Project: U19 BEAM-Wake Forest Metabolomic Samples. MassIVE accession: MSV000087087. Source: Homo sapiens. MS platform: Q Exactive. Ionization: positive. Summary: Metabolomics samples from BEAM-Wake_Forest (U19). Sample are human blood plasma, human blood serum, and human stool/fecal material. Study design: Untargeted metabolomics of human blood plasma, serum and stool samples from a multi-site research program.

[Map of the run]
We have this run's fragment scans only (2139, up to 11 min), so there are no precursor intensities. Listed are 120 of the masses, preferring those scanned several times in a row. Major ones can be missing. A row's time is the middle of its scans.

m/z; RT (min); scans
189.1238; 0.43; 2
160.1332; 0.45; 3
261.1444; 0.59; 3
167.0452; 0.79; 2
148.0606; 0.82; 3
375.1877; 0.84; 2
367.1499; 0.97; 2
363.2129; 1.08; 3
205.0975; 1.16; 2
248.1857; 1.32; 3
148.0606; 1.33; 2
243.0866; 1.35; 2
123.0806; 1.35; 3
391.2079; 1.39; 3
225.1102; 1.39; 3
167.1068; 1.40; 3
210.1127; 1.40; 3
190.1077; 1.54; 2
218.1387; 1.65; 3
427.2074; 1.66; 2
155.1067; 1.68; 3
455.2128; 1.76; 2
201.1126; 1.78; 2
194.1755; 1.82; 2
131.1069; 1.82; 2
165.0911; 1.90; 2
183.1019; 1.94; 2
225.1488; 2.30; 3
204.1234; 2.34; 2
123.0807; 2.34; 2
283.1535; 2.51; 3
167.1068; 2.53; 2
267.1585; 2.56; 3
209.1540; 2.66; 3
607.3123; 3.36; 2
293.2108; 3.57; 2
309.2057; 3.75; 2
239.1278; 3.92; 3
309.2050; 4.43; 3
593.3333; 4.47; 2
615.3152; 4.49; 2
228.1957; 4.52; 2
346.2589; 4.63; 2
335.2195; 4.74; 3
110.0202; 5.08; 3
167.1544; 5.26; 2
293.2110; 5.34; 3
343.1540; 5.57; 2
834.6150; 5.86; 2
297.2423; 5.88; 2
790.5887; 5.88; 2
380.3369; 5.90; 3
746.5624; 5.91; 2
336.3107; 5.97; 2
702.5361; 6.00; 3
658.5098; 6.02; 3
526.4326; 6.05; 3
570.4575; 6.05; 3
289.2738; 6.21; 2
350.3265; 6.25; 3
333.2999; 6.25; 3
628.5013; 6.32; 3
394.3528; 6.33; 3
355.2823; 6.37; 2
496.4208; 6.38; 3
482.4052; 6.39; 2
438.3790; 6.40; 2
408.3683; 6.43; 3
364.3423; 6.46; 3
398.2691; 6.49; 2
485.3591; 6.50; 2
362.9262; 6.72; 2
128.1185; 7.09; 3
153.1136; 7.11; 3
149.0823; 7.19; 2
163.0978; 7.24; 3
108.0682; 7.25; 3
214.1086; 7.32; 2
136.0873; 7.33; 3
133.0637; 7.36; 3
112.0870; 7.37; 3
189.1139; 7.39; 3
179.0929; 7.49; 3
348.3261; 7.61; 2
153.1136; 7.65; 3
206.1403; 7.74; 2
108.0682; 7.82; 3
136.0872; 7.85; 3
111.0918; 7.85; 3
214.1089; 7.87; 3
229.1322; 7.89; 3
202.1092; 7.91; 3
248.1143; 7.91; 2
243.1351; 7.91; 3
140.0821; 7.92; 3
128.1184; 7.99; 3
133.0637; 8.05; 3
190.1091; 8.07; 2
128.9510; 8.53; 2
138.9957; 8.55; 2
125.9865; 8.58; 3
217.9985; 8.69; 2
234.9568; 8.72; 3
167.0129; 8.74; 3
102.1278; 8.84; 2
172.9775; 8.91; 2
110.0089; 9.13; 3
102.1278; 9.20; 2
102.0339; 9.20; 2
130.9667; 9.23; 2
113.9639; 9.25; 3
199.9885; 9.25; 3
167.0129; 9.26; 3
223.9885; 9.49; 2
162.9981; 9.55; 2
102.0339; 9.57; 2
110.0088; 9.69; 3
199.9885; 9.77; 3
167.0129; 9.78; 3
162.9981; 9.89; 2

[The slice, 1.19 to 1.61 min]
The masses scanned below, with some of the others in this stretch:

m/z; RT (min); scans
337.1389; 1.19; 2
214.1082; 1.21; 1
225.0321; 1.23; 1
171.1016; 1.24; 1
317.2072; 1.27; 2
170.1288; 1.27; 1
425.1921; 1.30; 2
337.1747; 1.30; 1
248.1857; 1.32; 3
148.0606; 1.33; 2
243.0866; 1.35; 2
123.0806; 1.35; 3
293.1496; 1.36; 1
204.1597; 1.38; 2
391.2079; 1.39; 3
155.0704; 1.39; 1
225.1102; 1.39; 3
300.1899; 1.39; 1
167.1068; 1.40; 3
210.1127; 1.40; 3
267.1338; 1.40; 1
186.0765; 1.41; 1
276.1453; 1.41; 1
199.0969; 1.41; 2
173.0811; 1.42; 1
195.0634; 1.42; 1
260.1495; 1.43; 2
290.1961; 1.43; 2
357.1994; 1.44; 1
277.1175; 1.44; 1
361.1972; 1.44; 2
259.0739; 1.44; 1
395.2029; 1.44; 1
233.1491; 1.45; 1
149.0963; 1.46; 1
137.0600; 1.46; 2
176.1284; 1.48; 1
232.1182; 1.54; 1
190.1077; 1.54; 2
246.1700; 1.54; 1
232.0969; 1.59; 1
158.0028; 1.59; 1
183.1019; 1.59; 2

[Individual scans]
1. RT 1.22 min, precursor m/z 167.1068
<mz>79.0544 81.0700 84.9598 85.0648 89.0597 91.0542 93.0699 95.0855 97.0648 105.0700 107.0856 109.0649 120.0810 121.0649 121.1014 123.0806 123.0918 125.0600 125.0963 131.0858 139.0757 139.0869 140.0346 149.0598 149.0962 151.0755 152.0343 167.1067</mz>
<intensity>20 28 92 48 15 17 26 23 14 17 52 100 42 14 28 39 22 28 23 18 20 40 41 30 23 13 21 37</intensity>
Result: Neutral losses: H2O to 149.0962, C3H6 to 125.0600, CH2O2 to 121.1014, C2H4O2 to 107.0856. Fragments with one fitting formula: 151.0755 C9H11O2+, 149.0962 C10H13O+, 139.0869 C7H11N2O+, 139.0757 C8H11O2+, 125.0963 C8H13O+, 125.0600 C7H9O2+, 123.0918 C7H11N2+, 123.0806 C8H11O+, 121.1014 C9H13+, 121.0649 C8H9O+, 120.0810 C8H10N+, 109.0649 C7H9O+, 107.0856 C8H11+, 105.0700 C8H9+, 97.0648 C6H9O+, 95.0855 C7H11+, 93.0699 C7H9+, 91.0542 C7H7+, 89.0597 C4H9O2+, 85.0648 C5H9O+, 81.0700 C6H9+, 79.0544 C6H7+. Often a marker: 120.0810 (phenylalanine immonium), 91.0542 (benzyl or tropylium); isomers are possible.

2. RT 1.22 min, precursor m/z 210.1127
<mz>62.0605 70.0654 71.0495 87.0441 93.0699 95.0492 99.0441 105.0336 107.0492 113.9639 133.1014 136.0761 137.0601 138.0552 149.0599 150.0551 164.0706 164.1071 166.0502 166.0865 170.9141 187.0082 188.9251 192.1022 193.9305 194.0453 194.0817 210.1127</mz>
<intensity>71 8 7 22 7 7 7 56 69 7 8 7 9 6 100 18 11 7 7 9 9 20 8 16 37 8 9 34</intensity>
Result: The ion is C11H16NO3+. (p = 0.99).
Candidates for C11H15NO3 [M+H]+, with the chance of each: 6% NCCOC(=O)CCc1ccccc1O; 5% N-(2-hydroxyethyl)-3-(4-hydroxyphenyl)propanamide, O=C(CCc1ccc(O)cc1)NCCO; 4% N-(2-hydroxyethyl)-3-(2-hydroxyphenyl)propanamide, O=C(CCc1ccccc1O)NCCO; 85% something else
Assigned peaks: 62.0605: C2H8NO+; 70.0654: C4H8N+; 71.0495: C4H7O+; 87.0441: C4H7O2+; 93.0699: C7H9+; 95.0492: C6H7O+; 99.0441: C5H7O2+; 105.0336: C7H5O+; 107.0492: C7H7O+; 133.1014: C10H13+ loss of CH3NO3; 136.0761: C8H10NO+ loss of C3H6O2; 137.0601: C8H9O2+ loss of C3H7NO; 138.0552: C7H8NO2+ loss of C4H8O; 149.0599: C9H9O2+ loss of C2H7NO; 150.0551: C8H8NO2+ loss of C3H8O; 164.0706: C9H10NO2+ loss of C2H6O; 164.1071: C10H14NO+ loss of CH2O2; 166.0502: C8H8NO3+ loss of C3H8; 166.0865: C9H12NO2+ loss of C2H4O; 192.1022: C11H14NO2+ loss of H2O; 194.0817: C10H12NO3+ loss of CH4; 210.1127: C11H16NO3+ (precursor)

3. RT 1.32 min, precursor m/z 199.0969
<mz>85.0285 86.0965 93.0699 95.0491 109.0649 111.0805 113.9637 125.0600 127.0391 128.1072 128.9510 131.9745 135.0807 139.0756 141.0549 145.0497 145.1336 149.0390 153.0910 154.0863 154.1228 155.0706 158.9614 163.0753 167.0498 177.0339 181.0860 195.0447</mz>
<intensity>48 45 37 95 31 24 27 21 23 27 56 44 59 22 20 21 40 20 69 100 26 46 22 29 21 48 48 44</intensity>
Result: Neutral losses: H2O to 181.0860, 2 H2O to 163.0753, CH2O2 to 153.0910, CH2O2 + H2O to 135.0807. Fragments with one fitting formula: 155.0706 C8H11O3+, 154.0863 C8H12NO2+, 145.0497 C6H9O4+, 141.0549 C7H9O3+, 139.0756 C8H11O2+, 135.0807 C9H11O+, 127.0391 C6H7O3+, 125.0600 C7H9O2+, 111.0805 C7H11O+, 109.0649 C7H9O+, 95.0491 C6H7O+, 93.0699 C7H9+, 85.0285 C4H5O2+.

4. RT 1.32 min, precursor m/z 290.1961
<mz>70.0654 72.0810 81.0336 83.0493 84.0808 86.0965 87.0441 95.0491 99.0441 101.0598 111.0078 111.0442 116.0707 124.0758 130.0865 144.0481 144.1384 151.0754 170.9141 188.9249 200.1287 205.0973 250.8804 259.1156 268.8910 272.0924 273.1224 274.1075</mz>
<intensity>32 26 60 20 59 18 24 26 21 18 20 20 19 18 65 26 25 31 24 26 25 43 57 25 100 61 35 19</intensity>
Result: Ion C14H28NO5+, likely [M+H]+ of C14H27NO5; structure open. This scan alone may not settle the call. (p = 0.76).
Assigned peaks: 70.0654: C4H8N+; 72.0810: C4H10N+; 81.0336: C5H5O+; 83.0493: C5H7O+; 84.0808: C5H10N+; 86.0965: C5H12N+; 87.0441: C4H7O2+; 95.0491: C6H7O+; 99.0441: C5H7O2+; 101.0598: C5H9O2+; 111.0078: C5H3O3+; 111.0442: C6H7O2+; 116.0707: C5H10NO2+; 124.0758: C7H10NO+; 130.0865: C6H12NO2+; 144.1384: C8H18NO+; 151.0754: C9H11O2+; 200.1287: C10H18NO3+ loss of C4H10O2

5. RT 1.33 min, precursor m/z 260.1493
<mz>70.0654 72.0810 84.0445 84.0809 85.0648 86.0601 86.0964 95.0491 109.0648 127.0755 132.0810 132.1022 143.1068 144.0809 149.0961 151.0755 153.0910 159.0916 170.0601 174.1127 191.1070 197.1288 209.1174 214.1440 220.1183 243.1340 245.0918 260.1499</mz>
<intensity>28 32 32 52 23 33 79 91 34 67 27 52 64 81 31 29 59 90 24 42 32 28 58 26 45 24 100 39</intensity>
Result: Best ion formula, uncertain: C12H22NO5+. (p = 0.59).
Assigned peaks: 70.0654: C4H8N+; 72.0810: C4H10N+; 84.0445: C4H6NO+; 84.0809: C5H10N+; 85.0648: C5H9O+; 86.0601: C4H8NO+; 86.0964: C5H12N+; 95.0491: C6H7O+; 109.0648: C7H9O+; 127.0755: C7H11O2+; 132.0810: C9H10N+; 132.1022: C6H14NO2+; 143.1068: C8H15O2+; 144.0809: C10H10N+; 149.0961: C10H13O+; 151.0755: C9H11O2+; 153.0910: C9H13O2+; 174.1127: C8H16NO3+ loss of C4H6O2; 214.1440: C11H20NO3+ loss of CH2O2; 220.1183: C9H18NO5+ loss of C3H4; 260.1499: C12H22NO5+ (precursor)

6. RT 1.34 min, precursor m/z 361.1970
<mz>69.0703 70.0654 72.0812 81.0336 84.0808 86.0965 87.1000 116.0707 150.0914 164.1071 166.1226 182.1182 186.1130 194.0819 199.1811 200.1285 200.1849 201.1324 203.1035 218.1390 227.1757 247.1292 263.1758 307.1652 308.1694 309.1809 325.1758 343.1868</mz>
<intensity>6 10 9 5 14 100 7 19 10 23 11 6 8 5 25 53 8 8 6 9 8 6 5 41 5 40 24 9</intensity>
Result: Ion C16H29N2O7+, likely [M+H]+ of C16H28N2O7; structure open. (p = 0.87).
Assigned peaks: 69.0703: C5H9+; 70.0654: C4H8N+; 72.0812: C4H10N+; 81.0336: C5H5O+; 84.0808: C5H10N+; 86.0965: C5H12N+; 116.0707: C5H10NO2+; 150.0914: C9H12NO+; 164.1071: C10H14NO+; 166.1226: C10H16NO+; 182.1182: C10H16NO2+; 186.1130: C9H16NO3+; 194.0819: C10H12NO3+; 199.1811: C11H23N2O+; 200.1285: C10H18NO3+; 203.1035: C8H15N2O4+; 218.1390: C10H20NO4+; 227.1757: C12H23N2O2+; 247.1292: C10H19N2O5+; 263.1758: C15H23N2O2+; 307.1652: C16H23N2O4+ loss of 3 H2O; 325.1758: C16H25N2O5+ loss of 2 H2O; 343.1868: C16H27N2O6+ loss of H2O

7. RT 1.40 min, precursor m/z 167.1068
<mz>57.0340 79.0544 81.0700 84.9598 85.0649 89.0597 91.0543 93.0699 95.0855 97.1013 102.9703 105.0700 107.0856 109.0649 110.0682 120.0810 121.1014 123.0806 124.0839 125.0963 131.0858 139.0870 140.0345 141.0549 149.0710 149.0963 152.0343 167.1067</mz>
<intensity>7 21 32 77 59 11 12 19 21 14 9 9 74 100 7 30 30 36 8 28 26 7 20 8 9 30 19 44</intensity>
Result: Neutral losses: H2O to 149.0963, C2H2O to 125.0963, CH2O2 to 121.1014, C2H4O2 to 107.0856. Fragments with one fitting formula: 149.0963 C10H13O+, 139.0870 C7H11N2O+, 125.0963 C8H13O+, 123.0806 C8H11O+, 121.1014 C9H13+, 120.0810 C8H10N+, 109.0649 C7H9O+, 107.0856 C8H11+, 105.0700 C8H9+, 97.1013 C7H13+, 95.0855 C7H11+, 93.0699 C7H9+, 91.0543 C7H7+, 89.0597 C4H9O2+, 85.0649 C5H9O+, 81.0700 C6H9+, 79.0544 C6H7+, 57.0340 C3H5O+. Often a marker: 120.0810 (phenylalanine immonium); isomers are possible.

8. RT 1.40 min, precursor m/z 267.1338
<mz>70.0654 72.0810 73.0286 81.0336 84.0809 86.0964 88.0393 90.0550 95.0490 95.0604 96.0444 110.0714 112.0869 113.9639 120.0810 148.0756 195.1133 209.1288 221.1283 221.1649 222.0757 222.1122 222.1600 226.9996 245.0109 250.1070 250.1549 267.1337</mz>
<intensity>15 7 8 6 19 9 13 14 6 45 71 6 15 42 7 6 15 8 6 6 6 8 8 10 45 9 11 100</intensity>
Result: Best ion formula, uncertain: C13H19N2O4+. (p = 0.81).
Assigned peaks: 70.0654: C4H8N+; 72.0810: C4H10N+; 73.0286: C3H5O2+; 81.0336: C5H5O+; 84.0809: C5H10N+; 86.0964: C5H12N+; 88.0393: C3H6NO2+; 90.0550: C3H8NO2+; 95.0490: C6H7O+; 95.0604: C5H7N2+; 96.0444: C5H6NO+; 120.0810: C8H10N+; 148.0756: C9H10NO+; 195.1133: C10H15N2O2+ loss of C3H4O2; 209.1288: C11H17N2O2+ loss of C2H2O2; 221.1283: C12H17N2O2+ loss of CH2O2; 222.0757: C11H12NO4+ loss of C2H7N; 222.1122: C12H16NO3+ loss of CH3NO; 250.1070: C13H16NO4+ loss of NH3; 267.1337: C13H19N2O4+ (precursor)

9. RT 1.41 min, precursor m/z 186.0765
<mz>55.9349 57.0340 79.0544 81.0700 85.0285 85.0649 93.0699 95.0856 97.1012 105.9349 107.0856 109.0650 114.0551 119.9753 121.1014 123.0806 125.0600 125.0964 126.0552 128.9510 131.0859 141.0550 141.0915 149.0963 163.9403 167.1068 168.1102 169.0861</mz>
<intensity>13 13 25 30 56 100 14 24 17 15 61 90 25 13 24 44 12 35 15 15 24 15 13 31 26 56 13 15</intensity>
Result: Best ion formula, uncertain: C8H12NO4+. This scan alone may not settle the call. (p = 0.68).
Assigned peaks: 57.0340: C3H5O+; 79.0544: C6H7+; 81.0700: C6H9+; 85.0285: C4H5O2+; 85.0649: C5H9O+; 93.0699: C7H9+ loss of CH3NO4; 95.0856: C7H11+ loss of CHNO4; 109.0650: C7H9O+ loss of CH3NO3; 114.0551: C5H8NO2+ loss of C3H4O2; 125.0600: C7H9O2+ loss of CH3NO2; 126.0552: C6H8NO2+ loss of C2H4O2; 141.0550: C7H9O3+ loss of CH3NO

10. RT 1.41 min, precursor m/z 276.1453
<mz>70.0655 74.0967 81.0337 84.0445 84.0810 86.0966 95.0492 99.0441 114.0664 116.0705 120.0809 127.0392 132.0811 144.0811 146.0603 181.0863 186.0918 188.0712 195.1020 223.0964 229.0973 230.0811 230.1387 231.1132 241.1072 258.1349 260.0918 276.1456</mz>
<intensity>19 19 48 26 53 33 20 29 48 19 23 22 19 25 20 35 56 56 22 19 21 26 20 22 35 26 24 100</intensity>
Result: Neutral losses: H2O to 258.1349. Candidate ion formulas, none certain: C13H18N5O2+, score 0.75. Top candidate: [M+H]+ of C13H17N5O2. If C13H18N5O2+: peaks explained: 258.1349 C13H16N5O+, 188.0712 C11H10NO2+, 146.0603 C9H8NO+, 144.0811 C10H10N+, 132.0811 C9H10N+, 120.0809 C8H10N+, 116.0705 C5H10NO2+, 114.0664 C4H8N3O+, 99.0441 C5H7O2+, 95.0492 C6H7O+, 86.0966 C5H12N+, 84.0810 C5H10N+, 84.0445 C4H6NO+, 81.0337 C5H5O+, 74.0967 C4H12N+, 70.0655 C4H8N+.

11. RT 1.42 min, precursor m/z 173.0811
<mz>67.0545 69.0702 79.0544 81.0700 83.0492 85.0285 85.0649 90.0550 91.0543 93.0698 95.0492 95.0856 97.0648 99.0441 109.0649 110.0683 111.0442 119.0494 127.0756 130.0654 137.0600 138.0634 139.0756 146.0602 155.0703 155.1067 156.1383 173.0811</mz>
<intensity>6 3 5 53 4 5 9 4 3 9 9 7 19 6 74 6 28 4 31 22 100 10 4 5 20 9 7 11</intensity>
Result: The ion is C8H13O4+. (p = 1.00).
Assigned peaks: 67.0545: C5H7+; 79.0544: C6H7+ loss of C2H6O4; 81.0700: C6H9+ loss of C2H4O4; 85.0285: C4H5O2+ loss of C4H8O2; 85.0649: C5H9O+ loss of C3H4O3; 93.0698: C7H9+ loss of CH4O4; 95.0492: C6H7O+ loss of C2H6O3; 95.0856: C7H11+ loss of CH2O4; 97.0648: C6H9O+ loss of C2H4O3; 99.0441: C5H7O2+ loss of C3H6O2; 109.0649: C7H9O+ loss of CH2O2 + H2O; 111.0442: C6H7O2+ loss of C2H6O2; 127.0756: C7H11O2+ loss of CH2O2; 137.0600: C8H9O2+ loss of 2 H2O; 155.0703: C8H11O3+ loss of H2O; 173.0811: C8H13O4+ (precursor)

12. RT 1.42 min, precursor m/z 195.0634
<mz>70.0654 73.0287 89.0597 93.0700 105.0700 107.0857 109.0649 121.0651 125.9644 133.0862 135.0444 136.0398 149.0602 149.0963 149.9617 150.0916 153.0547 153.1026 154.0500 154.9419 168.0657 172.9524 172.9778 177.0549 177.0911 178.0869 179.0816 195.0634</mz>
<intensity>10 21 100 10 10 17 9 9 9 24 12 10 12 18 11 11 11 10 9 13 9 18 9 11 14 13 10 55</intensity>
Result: Fragments with one fitting formula: 154.0500 C7H8NO3+, 153.0547 C8H9O3+, 109.0649 C7H9O+, 105.0700 C8H9+, 93.0700 C7H9+, 89.0597 C4H9O2+, 73.0287 C3H5O2+. Often a marker: 89.0597 (polyethylene glycol unit); isomers are possible.

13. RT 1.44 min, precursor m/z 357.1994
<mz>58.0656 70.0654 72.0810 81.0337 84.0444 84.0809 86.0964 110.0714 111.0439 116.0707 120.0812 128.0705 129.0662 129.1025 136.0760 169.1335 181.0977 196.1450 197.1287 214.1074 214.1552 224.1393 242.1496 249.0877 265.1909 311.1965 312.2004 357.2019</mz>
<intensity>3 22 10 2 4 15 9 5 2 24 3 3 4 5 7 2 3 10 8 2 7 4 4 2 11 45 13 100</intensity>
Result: Best ion formula, uncertain: C17H29N2O6+. (p = 0.69).
Assigned peaks: 58.0656: C3H8N+; 70.0654: C4H8N+; 72.0810: C4H10N+; 81.0337: C5H5O+; 84.0444: C4H6NO+; 84.0809: C5H10N+; 86.0964: C5H12N+; 111.0439: C6H7O2+; 116.0707: C5H10NO2+; 120.0812: C8H10N+; 128.0705: C6H10NO2+; 129.0662: C5H9N2O2+; 129.1025: C6H13N2O+; 136.0760: C8H10NO+; 169.1335: C9H17N2O+; 181.0977: C9H13N2O2+; 197.1287: C10H17N2O2+; 214.1074: C10H16NO4+; 265.1909: C15H25N2O2+ loss of C2H4O4; 311.1965: C16H27N2O4+ loss of CH2O2; 357.2019: C17H29N2O6+ (precursor)

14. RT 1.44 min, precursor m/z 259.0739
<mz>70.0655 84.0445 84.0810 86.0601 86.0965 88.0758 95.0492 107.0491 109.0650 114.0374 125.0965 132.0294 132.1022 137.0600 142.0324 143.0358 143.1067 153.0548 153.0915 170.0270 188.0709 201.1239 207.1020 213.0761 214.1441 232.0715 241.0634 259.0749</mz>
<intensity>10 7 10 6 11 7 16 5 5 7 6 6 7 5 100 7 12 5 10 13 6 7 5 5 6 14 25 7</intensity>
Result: Ion C10H15N2O4S+, likely [M+H]+ of C10H14N2O4S; structure open. (p = 0.79).
Assigned peaks: 70.0655: C4H8N+; 84.0445: C4H6NO+; 84.0810: C5H10N+; 86.0601: C4H8NO+; 86.0965: C5H12N+; 88.0758: C4H10NO+; 95.0492: C6H7O+; 107.0491: C7H7O+; 109.0650: C7H9O+; 114.0374: C5H8NS+; 125.0965: C8H13O+; 132.0294: C4H6NO4+; 137.0600: C8H9O2+; 142.0324: C6H8NOS+; 143.1067: C8H15O2+; 153.0548: C8H9O3+; 153.0915: C9H13O2+; 170.0270: C7H8NO2S+ loss of C3H7NO2; 259.0749: C10H15N2O4S+ (precursor)

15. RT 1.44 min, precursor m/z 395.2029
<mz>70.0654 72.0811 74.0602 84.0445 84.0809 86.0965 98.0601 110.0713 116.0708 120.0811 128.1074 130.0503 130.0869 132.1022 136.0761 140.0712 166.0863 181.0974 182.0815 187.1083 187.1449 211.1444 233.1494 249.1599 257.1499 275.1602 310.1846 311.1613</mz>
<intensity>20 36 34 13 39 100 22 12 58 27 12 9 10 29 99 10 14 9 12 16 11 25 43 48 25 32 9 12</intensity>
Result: Best ion formula, uncertain: C16H31N2O9+. (p = 0.54).
Assigned peaks: 70.0654: C4H8N+; 72.0811: C4H10N+; 74.0602: C3H8NO+; 84.0445: C4H6NO+; 84.0809: C5H10N+; 86.0965: C5H12N+; 98.0601: C5H8NO+; 116.0708: C5H10NO2+; 120.0811: C8H10N+; 128.1074: C7H14NO+; 130.0503: C5H8NO3+; 130.0869: C6H12NO2+; 132.1022: C6H14NO2+; 136.0761: C8H10NO+; 140.0712: C7H10NO2+; 166.0863: C9H12NO2+; 181.0974: C9H13N2O2+; 182.0815: C9H12NO3+; 187.1083: C8H15N2O3+; 187.1449: C9H19N2O2+; 211.1444: C11H19N2O2+; 233.1494: C10H21N2O4+; 249.1599: C14H21N2O2+; 257.1499: C12H21N2O4+; 275.1602: C12H23N2O5+; 311.1613: C15H23N2O5+

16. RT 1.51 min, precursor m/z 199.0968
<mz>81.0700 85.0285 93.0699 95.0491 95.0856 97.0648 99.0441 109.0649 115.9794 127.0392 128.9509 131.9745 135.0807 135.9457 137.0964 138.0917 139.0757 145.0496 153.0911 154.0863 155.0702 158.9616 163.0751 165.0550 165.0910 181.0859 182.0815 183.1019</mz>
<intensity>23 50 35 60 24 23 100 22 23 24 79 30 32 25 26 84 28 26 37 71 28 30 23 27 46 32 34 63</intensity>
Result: Neutral losses: H2O to 181.0859, CH2O2 to 153.0911, C2H4O2 to 139.0757, CH2O2 + H2O to 135.0807. Fragments with one fitting formula: 155.0702 C8H11O3+, 154.0863 C8H12NO2+, 145.0496 C6H9O4+, 139.0757 C8H11O2+, 138.0917 C8H12NO+, 137.0964 C9H13O+, 135.0807 C9H11O+, 127.0392 C6H7O3+, 109.0649 C7H9O+, 99.0441 C5H7O2+, 97.0648 C6H9O+, 95.0856 C7H11+, 95.0491 C6H7O+, 93.0699 C7H9+, 85.0285 C4H5O2+, 81.0700 C6H9+.

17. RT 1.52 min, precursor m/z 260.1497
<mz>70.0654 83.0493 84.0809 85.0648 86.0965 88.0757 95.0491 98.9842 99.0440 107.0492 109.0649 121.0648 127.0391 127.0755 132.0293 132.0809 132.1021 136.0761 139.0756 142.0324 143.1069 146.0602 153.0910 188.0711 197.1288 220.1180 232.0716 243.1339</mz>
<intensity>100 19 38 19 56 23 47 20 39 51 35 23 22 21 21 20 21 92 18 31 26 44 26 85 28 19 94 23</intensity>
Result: Best ion formula, uncertain: C12H22NO5+. (p = 0.57).
Assigned peaks: 70.0654: C4H8N+; 83.0493: C5H7O+; 84.0809: C5H10N+; 85.0648: C5H9O+; 86.0965: C5H12N+; 88.0757: C4H10NO+; 95.0491: C6H7O+; 99.0440: C5H7O2+; 107.0492: C7H7O+; 109.0649: C7H9O+; 121.0648: C8H9O+; 127.0391: C6H7O3+; 127.0755: C7H11O2+; 132.0293: C4H6NO4+; 132.0809: C9H10N+; 132.1021: C6H14NO2+; 136.0761: C8H10NO+; 139.0756: C8H11O2+; 143.1069: C8H15O2+; 146.0602: C9H8NO+; 153.0910: C9H13O2+; 220.1180: C9H18NO5+ loss of C3H4

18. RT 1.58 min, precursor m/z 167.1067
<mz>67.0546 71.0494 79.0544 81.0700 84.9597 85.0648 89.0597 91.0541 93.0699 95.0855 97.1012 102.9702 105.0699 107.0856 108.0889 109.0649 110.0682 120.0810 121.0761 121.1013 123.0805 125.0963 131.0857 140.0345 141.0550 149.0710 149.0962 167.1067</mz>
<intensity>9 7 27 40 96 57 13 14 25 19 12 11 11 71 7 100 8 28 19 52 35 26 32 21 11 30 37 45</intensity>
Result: Neutral losses: H2O to 149.0962, 2 H2O to 131.0857, CH2O2 to 121.1013, C2H4O2 to 107.0856. Fragments with one fitting formula: 149.0962 C10H13O+, 125.0963 C8H13O+, 123.0805 C8H11O+, 121.1013 C9H13+, 121.0761 C7H9N2+, 120.0810 C8H10N+, 109.0649 C7H9O+, 107.0856 C8H11+, 105.0699 C8H9+, 97.1012 C7H13+, 95.0855 C7H11+, 93.0699 C7H9+, 91.0541 C7H7+, 89.0597 C4H9O2+, 85.0648 C5H9O+, 81.0700 C6H9+, 79.0544 C6H7+, 71.0494 C4H7O+, 67.0546 C5H7+. Often a marker: 120.0810 (phenylalanine immonium); isomers are possible.

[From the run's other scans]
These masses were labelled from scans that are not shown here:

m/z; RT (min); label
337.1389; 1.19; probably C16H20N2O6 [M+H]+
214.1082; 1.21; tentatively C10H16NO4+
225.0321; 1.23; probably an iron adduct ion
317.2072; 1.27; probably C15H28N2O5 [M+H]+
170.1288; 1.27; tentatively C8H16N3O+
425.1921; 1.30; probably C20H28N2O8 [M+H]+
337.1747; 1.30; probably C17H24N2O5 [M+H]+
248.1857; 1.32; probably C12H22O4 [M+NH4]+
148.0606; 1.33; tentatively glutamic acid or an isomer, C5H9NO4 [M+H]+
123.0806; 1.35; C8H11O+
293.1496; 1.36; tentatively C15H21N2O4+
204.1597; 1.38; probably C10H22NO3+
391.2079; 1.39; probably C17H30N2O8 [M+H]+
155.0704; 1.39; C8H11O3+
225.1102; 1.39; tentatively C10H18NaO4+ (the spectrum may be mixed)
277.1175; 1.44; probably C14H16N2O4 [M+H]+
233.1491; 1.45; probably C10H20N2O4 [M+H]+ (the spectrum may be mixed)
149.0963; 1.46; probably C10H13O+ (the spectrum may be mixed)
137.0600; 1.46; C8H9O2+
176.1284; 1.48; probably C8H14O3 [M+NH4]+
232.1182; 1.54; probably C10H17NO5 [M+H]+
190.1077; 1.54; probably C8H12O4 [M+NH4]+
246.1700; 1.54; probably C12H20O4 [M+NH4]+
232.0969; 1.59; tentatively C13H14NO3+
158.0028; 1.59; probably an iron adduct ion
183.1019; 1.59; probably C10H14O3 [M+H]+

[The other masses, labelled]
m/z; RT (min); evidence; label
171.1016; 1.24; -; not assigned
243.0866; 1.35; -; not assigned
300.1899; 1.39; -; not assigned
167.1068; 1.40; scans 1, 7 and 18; not assigned
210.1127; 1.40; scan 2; C11H16NO3+
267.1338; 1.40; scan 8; tentatively C13H19N2O4+
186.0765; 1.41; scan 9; tentatively C8H12NO4+
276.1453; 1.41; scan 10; not assigned
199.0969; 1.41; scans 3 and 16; not assigned
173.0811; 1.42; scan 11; C8H13O4+
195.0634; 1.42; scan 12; not assigned
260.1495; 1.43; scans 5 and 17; tentatively C12H22NO5+
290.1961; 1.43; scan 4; probably C14H27NO5 [M+H]+
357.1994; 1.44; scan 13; tentatively C17H29N2O6+
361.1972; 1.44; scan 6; probably C16H28N2O7 [M+H]+
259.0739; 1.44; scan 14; probably C10H14N2O4S [M+H]+
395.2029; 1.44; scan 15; tentatively C16H31N2O9+